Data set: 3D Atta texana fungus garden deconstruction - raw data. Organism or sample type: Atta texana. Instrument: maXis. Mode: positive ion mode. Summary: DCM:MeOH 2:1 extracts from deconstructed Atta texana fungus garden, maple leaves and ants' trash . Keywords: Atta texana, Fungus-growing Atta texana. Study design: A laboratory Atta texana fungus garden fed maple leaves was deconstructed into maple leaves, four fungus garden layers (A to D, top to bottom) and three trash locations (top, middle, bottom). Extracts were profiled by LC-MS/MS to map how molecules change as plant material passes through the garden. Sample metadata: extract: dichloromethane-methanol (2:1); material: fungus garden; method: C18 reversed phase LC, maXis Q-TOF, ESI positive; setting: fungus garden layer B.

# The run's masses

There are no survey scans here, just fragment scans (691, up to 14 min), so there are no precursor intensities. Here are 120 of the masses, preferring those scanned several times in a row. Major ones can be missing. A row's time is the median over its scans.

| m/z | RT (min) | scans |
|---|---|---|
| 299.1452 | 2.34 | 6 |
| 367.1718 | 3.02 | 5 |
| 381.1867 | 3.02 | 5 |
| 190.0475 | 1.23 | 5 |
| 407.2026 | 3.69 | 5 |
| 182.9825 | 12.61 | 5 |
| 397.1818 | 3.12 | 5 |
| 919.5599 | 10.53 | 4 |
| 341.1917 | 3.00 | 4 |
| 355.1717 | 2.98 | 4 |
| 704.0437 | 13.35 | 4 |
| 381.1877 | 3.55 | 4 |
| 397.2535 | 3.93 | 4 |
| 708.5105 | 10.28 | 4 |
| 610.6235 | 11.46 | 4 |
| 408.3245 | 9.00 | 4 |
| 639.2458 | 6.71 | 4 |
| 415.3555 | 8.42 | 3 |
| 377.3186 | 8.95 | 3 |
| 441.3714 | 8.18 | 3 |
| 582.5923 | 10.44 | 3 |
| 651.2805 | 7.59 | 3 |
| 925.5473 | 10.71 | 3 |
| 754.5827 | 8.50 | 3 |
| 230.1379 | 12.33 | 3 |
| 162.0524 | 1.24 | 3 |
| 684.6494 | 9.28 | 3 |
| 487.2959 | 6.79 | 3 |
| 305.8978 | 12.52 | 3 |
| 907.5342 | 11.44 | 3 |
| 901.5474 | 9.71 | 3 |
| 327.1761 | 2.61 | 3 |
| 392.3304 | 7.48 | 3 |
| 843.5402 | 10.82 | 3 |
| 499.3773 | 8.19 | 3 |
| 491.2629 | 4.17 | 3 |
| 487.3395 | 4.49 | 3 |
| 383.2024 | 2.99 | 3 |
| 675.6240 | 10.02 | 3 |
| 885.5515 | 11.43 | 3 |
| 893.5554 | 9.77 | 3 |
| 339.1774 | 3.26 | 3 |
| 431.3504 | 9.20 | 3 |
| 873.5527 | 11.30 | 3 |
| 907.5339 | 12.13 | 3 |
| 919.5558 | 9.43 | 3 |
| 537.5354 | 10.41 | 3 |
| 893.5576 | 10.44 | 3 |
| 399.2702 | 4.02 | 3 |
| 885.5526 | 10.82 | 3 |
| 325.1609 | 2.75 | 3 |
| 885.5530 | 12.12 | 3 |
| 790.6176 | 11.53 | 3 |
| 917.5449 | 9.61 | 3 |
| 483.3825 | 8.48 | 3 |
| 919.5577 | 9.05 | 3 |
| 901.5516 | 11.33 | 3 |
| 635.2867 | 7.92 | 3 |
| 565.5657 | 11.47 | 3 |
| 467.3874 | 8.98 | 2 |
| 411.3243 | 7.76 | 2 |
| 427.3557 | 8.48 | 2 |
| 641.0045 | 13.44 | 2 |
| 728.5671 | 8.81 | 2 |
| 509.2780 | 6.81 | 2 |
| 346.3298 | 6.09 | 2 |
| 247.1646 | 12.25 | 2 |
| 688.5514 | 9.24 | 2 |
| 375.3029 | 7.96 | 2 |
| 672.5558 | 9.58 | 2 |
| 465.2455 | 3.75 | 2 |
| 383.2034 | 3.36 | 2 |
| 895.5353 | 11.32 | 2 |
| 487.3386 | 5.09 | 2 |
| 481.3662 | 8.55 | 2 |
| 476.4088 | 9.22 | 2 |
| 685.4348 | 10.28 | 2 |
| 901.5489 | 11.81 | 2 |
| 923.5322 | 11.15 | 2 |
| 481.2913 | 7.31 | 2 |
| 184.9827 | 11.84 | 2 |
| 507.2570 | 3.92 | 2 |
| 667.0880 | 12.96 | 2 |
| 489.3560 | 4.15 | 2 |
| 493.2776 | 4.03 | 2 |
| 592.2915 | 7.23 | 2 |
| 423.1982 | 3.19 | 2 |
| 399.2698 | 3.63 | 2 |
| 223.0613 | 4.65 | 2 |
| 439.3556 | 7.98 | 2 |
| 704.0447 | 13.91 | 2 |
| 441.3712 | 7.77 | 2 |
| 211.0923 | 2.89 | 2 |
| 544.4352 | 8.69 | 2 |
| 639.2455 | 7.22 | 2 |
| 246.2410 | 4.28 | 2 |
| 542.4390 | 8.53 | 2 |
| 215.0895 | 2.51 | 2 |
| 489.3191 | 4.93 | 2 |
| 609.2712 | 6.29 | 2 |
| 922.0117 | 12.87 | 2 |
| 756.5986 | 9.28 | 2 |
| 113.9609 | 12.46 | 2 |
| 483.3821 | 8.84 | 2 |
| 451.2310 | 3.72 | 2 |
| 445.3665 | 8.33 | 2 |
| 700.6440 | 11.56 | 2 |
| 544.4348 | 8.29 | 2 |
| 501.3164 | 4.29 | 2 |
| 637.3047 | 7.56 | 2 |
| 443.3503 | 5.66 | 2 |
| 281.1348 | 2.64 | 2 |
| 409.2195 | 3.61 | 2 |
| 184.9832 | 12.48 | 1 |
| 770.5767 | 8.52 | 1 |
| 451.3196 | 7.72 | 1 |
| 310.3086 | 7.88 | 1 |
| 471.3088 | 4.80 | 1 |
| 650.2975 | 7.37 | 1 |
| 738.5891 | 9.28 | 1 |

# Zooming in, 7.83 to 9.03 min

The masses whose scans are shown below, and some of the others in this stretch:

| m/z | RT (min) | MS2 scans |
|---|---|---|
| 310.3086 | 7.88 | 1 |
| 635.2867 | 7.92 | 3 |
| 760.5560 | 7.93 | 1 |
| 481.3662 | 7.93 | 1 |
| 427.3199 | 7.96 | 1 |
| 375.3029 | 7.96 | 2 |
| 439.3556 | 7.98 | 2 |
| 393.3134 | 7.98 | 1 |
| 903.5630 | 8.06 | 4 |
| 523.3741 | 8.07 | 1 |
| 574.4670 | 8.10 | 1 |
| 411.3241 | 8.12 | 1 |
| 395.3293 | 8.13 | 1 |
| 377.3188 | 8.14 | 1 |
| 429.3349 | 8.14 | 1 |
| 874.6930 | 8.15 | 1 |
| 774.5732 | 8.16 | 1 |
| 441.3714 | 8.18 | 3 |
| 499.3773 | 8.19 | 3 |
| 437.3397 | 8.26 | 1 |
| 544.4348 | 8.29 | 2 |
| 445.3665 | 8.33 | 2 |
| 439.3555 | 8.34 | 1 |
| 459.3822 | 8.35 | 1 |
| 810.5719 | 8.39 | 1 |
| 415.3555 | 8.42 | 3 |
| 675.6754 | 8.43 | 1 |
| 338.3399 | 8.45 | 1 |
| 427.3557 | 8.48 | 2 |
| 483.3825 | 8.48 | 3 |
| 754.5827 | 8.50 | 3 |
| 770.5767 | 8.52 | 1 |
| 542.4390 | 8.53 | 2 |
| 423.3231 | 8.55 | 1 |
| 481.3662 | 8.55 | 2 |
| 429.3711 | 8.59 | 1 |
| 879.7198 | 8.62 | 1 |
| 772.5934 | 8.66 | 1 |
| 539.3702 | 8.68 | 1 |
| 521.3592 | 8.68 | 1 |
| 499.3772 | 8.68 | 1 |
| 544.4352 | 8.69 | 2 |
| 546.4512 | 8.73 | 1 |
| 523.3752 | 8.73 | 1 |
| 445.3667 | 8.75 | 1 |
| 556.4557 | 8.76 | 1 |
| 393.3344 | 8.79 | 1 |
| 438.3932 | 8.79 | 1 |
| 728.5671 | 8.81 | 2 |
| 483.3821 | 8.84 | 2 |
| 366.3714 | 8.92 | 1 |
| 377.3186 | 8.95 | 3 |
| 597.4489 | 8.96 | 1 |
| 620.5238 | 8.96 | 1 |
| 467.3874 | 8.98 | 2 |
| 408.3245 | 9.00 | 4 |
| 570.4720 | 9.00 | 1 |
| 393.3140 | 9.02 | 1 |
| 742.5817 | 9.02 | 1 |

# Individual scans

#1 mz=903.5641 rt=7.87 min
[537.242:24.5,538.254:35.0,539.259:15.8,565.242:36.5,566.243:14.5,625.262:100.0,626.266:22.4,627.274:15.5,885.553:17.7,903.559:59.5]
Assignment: Tentative composition C55H75N4O7+. A better scan would help confirm this.
Chance of each structure for C55H74N4O7 [M+H]+:
  C=Cc1c(C)c2cc3nc(c4c5nc(cc6[nH]c(cc1[nH]2)c(C)c6CC)C(C)=C5C(=O)OC4(O)C(=O)OC)C(CCC(=O)OCC=C(C)CCCC(C)CCCC(C)CCCC(C)C)C3C: 10%
  C=Cc1c(C)c2cc3nc(c4c5nc(cc6[nH]c(cc1[nH]2)c(C)c6CC)C(C)=C5C1(O)OOC41C(=O)OC)C(CCC(=O)OCC=C(C)CCCC(C)CCCC(C)CCCC(C)C)C3C: 5%
  not listed: 85%
Annotated peaks:
  538.254 C29H36N3O7+
  565.242 C33H33N4O5+
  625.262 C35H37N4O7+
  885.553 C55H73N4O6+
  903.559 precursor

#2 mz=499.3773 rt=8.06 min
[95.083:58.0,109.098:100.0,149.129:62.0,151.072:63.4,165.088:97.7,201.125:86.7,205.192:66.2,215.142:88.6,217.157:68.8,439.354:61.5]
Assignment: Composition C32H51O4+; not identified further. A better scan would help confirm this. Much of the strong signal is not assigned to this ion.

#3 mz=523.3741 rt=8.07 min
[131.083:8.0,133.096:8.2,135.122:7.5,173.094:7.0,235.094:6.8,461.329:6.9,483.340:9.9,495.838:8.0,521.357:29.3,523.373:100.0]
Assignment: Tentative composition C32H52NaO4+.

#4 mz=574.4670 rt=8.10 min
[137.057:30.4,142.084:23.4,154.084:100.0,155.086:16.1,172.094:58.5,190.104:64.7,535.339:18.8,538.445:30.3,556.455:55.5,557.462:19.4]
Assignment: Mass differences fit H2O to 556.455, 2 H2O to 538.445.

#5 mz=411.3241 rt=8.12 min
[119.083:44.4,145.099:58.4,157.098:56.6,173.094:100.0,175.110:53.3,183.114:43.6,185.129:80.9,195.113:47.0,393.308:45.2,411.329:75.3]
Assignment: Formula candidates: C26H44NaO2+, score 0.11.

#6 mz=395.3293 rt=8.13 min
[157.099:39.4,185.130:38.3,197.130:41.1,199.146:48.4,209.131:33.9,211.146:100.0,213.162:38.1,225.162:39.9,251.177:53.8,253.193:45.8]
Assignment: Tentative composition C28H43O+. Another ion of the same compound would help confirm this. Much of the strong signal is not assigned to this ion.

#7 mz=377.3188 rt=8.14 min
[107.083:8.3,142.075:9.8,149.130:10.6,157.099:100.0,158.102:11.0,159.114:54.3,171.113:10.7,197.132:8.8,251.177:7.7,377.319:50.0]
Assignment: Tentative composition C28H41+. A better scan would help confirm this. Much of the strong signal is not assigned to this ion.

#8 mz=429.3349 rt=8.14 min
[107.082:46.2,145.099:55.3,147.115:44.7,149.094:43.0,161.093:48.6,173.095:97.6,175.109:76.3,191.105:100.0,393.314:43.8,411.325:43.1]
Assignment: Composition C28H45O3+; not identified further. A better scan would help confirm this. Much of the strong signal is not assigned to this ion.

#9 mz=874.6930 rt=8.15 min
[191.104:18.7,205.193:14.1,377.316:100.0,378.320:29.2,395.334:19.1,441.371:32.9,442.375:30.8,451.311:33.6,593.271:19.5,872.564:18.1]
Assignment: Tentative composition C56H92NO6+.

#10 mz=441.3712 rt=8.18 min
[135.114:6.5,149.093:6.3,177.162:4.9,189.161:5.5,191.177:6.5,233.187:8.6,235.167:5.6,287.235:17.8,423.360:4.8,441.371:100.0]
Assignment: Composition C30H49O2+; not identified further. A better scan would help confirm this.

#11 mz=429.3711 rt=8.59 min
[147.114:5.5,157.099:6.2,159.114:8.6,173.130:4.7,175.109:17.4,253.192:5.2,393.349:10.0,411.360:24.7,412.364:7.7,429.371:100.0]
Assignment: Composition C29H49O2+; not identified further. A better scan would help confirm this.

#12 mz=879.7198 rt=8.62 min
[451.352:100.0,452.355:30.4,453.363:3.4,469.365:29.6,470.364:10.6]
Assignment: Tentative composition C58H96NaO4+. Class: Steroids and steroid derivatives.
Annotated peaks:
  451.352 C29H48NaO2+

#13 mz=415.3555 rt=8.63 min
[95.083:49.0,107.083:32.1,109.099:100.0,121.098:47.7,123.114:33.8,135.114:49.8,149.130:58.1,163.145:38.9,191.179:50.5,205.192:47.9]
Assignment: Unassigned.

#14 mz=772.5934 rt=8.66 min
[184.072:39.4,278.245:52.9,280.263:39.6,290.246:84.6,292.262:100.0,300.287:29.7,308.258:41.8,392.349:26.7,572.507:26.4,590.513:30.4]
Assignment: Not annotated.

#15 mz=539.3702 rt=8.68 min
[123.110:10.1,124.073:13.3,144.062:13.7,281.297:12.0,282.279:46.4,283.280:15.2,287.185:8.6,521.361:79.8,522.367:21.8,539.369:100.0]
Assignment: Tentative composition C32H52NaO5+.

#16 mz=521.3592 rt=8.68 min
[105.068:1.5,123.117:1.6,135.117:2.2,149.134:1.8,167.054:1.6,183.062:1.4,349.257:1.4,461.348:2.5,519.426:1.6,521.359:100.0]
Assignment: Composition C32H50NaO4+; not identified further. A better scan would help confirm this.

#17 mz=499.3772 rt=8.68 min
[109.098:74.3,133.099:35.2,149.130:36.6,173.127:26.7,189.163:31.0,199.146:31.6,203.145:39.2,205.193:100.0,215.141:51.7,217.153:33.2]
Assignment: Composition C32H51O4+; not identified further. A better scan would help confirm this. Much of the strong signal is not assigned to this ion.

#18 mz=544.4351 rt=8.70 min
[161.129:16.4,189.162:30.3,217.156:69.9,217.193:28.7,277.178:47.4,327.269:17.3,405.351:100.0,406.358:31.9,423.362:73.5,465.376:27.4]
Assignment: Tentative composition C34H58NO4+. A better scan would help confirm this. Much of the strong signal is not assigned to this ion.

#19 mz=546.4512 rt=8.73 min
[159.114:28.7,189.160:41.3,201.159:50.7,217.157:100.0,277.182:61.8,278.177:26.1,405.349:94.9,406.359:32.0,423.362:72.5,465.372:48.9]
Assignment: Tentative composition C34H60NO4+. A better scan would help confirm this. Much of the strong signal is not assigned to this ion.

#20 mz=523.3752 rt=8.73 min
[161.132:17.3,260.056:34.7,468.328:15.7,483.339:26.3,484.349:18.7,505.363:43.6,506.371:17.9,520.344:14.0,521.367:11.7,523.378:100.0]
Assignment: Tentative composition C32H52NaO4+.

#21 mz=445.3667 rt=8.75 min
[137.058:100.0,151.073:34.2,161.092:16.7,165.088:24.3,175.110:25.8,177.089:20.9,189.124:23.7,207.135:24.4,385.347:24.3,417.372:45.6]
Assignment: Composition C29H49O3+; not identified further. A better scan would help confirm this. Much of the strong signal is not assigned to this ion.

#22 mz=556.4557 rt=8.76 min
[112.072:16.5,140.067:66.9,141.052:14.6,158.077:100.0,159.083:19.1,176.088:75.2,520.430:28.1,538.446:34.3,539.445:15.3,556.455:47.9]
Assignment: Mass differences fit H2O to 538.446.

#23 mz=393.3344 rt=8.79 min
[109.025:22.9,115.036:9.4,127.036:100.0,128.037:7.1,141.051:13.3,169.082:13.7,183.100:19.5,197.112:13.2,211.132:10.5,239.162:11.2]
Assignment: Tentative composition C25H45O3+. A better scan would help confirm this. Much of the strong signal is not assigned to this ion.

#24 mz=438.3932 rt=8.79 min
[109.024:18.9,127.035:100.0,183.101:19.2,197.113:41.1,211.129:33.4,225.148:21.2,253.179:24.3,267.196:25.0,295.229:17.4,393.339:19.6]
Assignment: Tentative composition C27H52NO3+. A better scan would help confirm this. Much of the strong signal is not assigned to this ion.

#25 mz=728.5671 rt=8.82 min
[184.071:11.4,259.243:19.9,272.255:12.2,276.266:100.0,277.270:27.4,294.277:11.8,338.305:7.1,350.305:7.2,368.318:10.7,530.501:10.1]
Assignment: Composition C41H78NO9+; not identified further. A better scan would help confirm this.

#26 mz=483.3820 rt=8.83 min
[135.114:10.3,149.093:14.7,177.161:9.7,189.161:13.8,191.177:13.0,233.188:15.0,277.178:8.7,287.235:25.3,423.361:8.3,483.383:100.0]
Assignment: Composition C32H51O3+; not identified further. A better scan would help confirm this.

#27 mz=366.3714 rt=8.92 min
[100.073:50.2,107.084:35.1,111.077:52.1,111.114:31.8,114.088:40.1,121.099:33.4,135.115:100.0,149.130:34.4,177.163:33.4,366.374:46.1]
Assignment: Not annotated.

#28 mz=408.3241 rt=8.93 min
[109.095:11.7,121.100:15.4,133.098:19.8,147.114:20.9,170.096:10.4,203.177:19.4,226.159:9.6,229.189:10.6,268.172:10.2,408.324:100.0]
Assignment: Tentative composition C28H42NO+. A better scan would help confirm this.

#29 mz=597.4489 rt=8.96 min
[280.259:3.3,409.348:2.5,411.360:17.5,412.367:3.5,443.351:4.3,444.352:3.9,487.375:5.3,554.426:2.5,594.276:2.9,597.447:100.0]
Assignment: No annotation.

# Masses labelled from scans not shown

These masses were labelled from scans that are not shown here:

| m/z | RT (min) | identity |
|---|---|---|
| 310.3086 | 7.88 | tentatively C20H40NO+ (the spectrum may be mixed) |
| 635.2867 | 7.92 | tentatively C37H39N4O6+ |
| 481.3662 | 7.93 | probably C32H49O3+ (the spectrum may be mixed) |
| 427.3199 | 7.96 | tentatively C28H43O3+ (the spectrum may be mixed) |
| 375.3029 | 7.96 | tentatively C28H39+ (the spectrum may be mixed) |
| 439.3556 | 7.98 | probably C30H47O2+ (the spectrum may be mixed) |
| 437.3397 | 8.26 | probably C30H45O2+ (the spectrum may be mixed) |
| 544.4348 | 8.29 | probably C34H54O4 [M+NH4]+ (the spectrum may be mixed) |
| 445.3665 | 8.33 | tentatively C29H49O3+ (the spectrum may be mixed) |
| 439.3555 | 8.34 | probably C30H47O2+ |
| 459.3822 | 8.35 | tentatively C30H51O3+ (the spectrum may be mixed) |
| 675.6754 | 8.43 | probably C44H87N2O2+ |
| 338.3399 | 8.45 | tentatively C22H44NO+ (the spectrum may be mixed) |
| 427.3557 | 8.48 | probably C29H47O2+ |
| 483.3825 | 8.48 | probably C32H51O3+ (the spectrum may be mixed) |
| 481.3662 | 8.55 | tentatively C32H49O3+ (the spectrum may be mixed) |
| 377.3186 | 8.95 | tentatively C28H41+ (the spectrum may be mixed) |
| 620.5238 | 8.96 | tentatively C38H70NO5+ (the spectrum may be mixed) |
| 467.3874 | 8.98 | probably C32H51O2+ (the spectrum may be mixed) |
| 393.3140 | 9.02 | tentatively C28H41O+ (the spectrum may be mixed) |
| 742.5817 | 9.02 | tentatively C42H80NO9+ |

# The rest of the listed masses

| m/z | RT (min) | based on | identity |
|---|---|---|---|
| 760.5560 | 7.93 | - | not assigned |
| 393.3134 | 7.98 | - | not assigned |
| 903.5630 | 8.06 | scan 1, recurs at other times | tentatively C55H75N4O7+ (perhaps background, or a peak's tail) |
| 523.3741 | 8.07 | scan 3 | tentatively C32H52NaO4+ |
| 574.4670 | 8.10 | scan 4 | not assigned |
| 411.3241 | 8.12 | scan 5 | not assigned |
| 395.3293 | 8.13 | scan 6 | tentatively C28H43O+ (the spectrum may be mixed) |
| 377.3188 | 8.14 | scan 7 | tentatively C28H41+ (the spectrum may be mixed) |
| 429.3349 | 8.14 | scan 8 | probably C28H45O3+ (the spectrum may be mixed) |
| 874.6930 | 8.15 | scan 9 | tentatively C56H92NO6+ |
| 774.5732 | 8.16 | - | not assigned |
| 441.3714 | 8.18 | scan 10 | probably C30H49O2+ |
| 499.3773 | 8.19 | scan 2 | probably C32H51O4+ (the spectrum may be mixed) |
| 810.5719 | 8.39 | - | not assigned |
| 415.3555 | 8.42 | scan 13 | not assigned |
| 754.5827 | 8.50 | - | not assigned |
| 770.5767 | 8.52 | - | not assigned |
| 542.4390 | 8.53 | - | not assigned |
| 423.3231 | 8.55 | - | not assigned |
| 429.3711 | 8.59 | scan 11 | probably C29H49O2+ |
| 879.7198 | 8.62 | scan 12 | tentatively C58H96NaO4+ |
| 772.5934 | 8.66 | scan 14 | not assigned |
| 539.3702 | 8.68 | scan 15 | tentatively C32H52NaO5+ |
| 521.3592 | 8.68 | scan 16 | probably C32H50NaO4+ |
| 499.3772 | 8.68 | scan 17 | probably C32H51O4+ (the spectrum may be mixed) |
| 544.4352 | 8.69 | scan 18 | tentatively C34H58NO4+ (the spectrum may be mixed) |
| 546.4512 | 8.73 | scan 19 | tentatively C34H60NO4+ (the spectrum may be mixed) |
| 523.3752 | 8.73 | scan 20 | tentatively C32H52NaO4+ |
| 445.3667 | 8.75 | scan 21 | probably C29H49O3+ (the spectrum may be mixed) |
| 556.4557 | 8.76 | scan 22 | not assigned |
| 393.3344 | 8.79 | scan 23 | tentatively C25H45O3+ (the spectrum may be mixed) |
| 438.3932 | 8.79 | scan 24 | tentatively C27H52NO3+ (the spectrum may be mixed) |
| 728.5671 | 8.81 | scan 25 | probably C41H78NO9+ |
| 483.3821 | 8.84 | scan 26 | probably C32H51O3+ |
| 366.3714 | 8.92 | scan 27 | not assigned |
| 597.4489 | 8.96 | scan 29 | not assigned |
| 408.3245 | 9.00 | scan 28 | tentatively C28H42NO+ |
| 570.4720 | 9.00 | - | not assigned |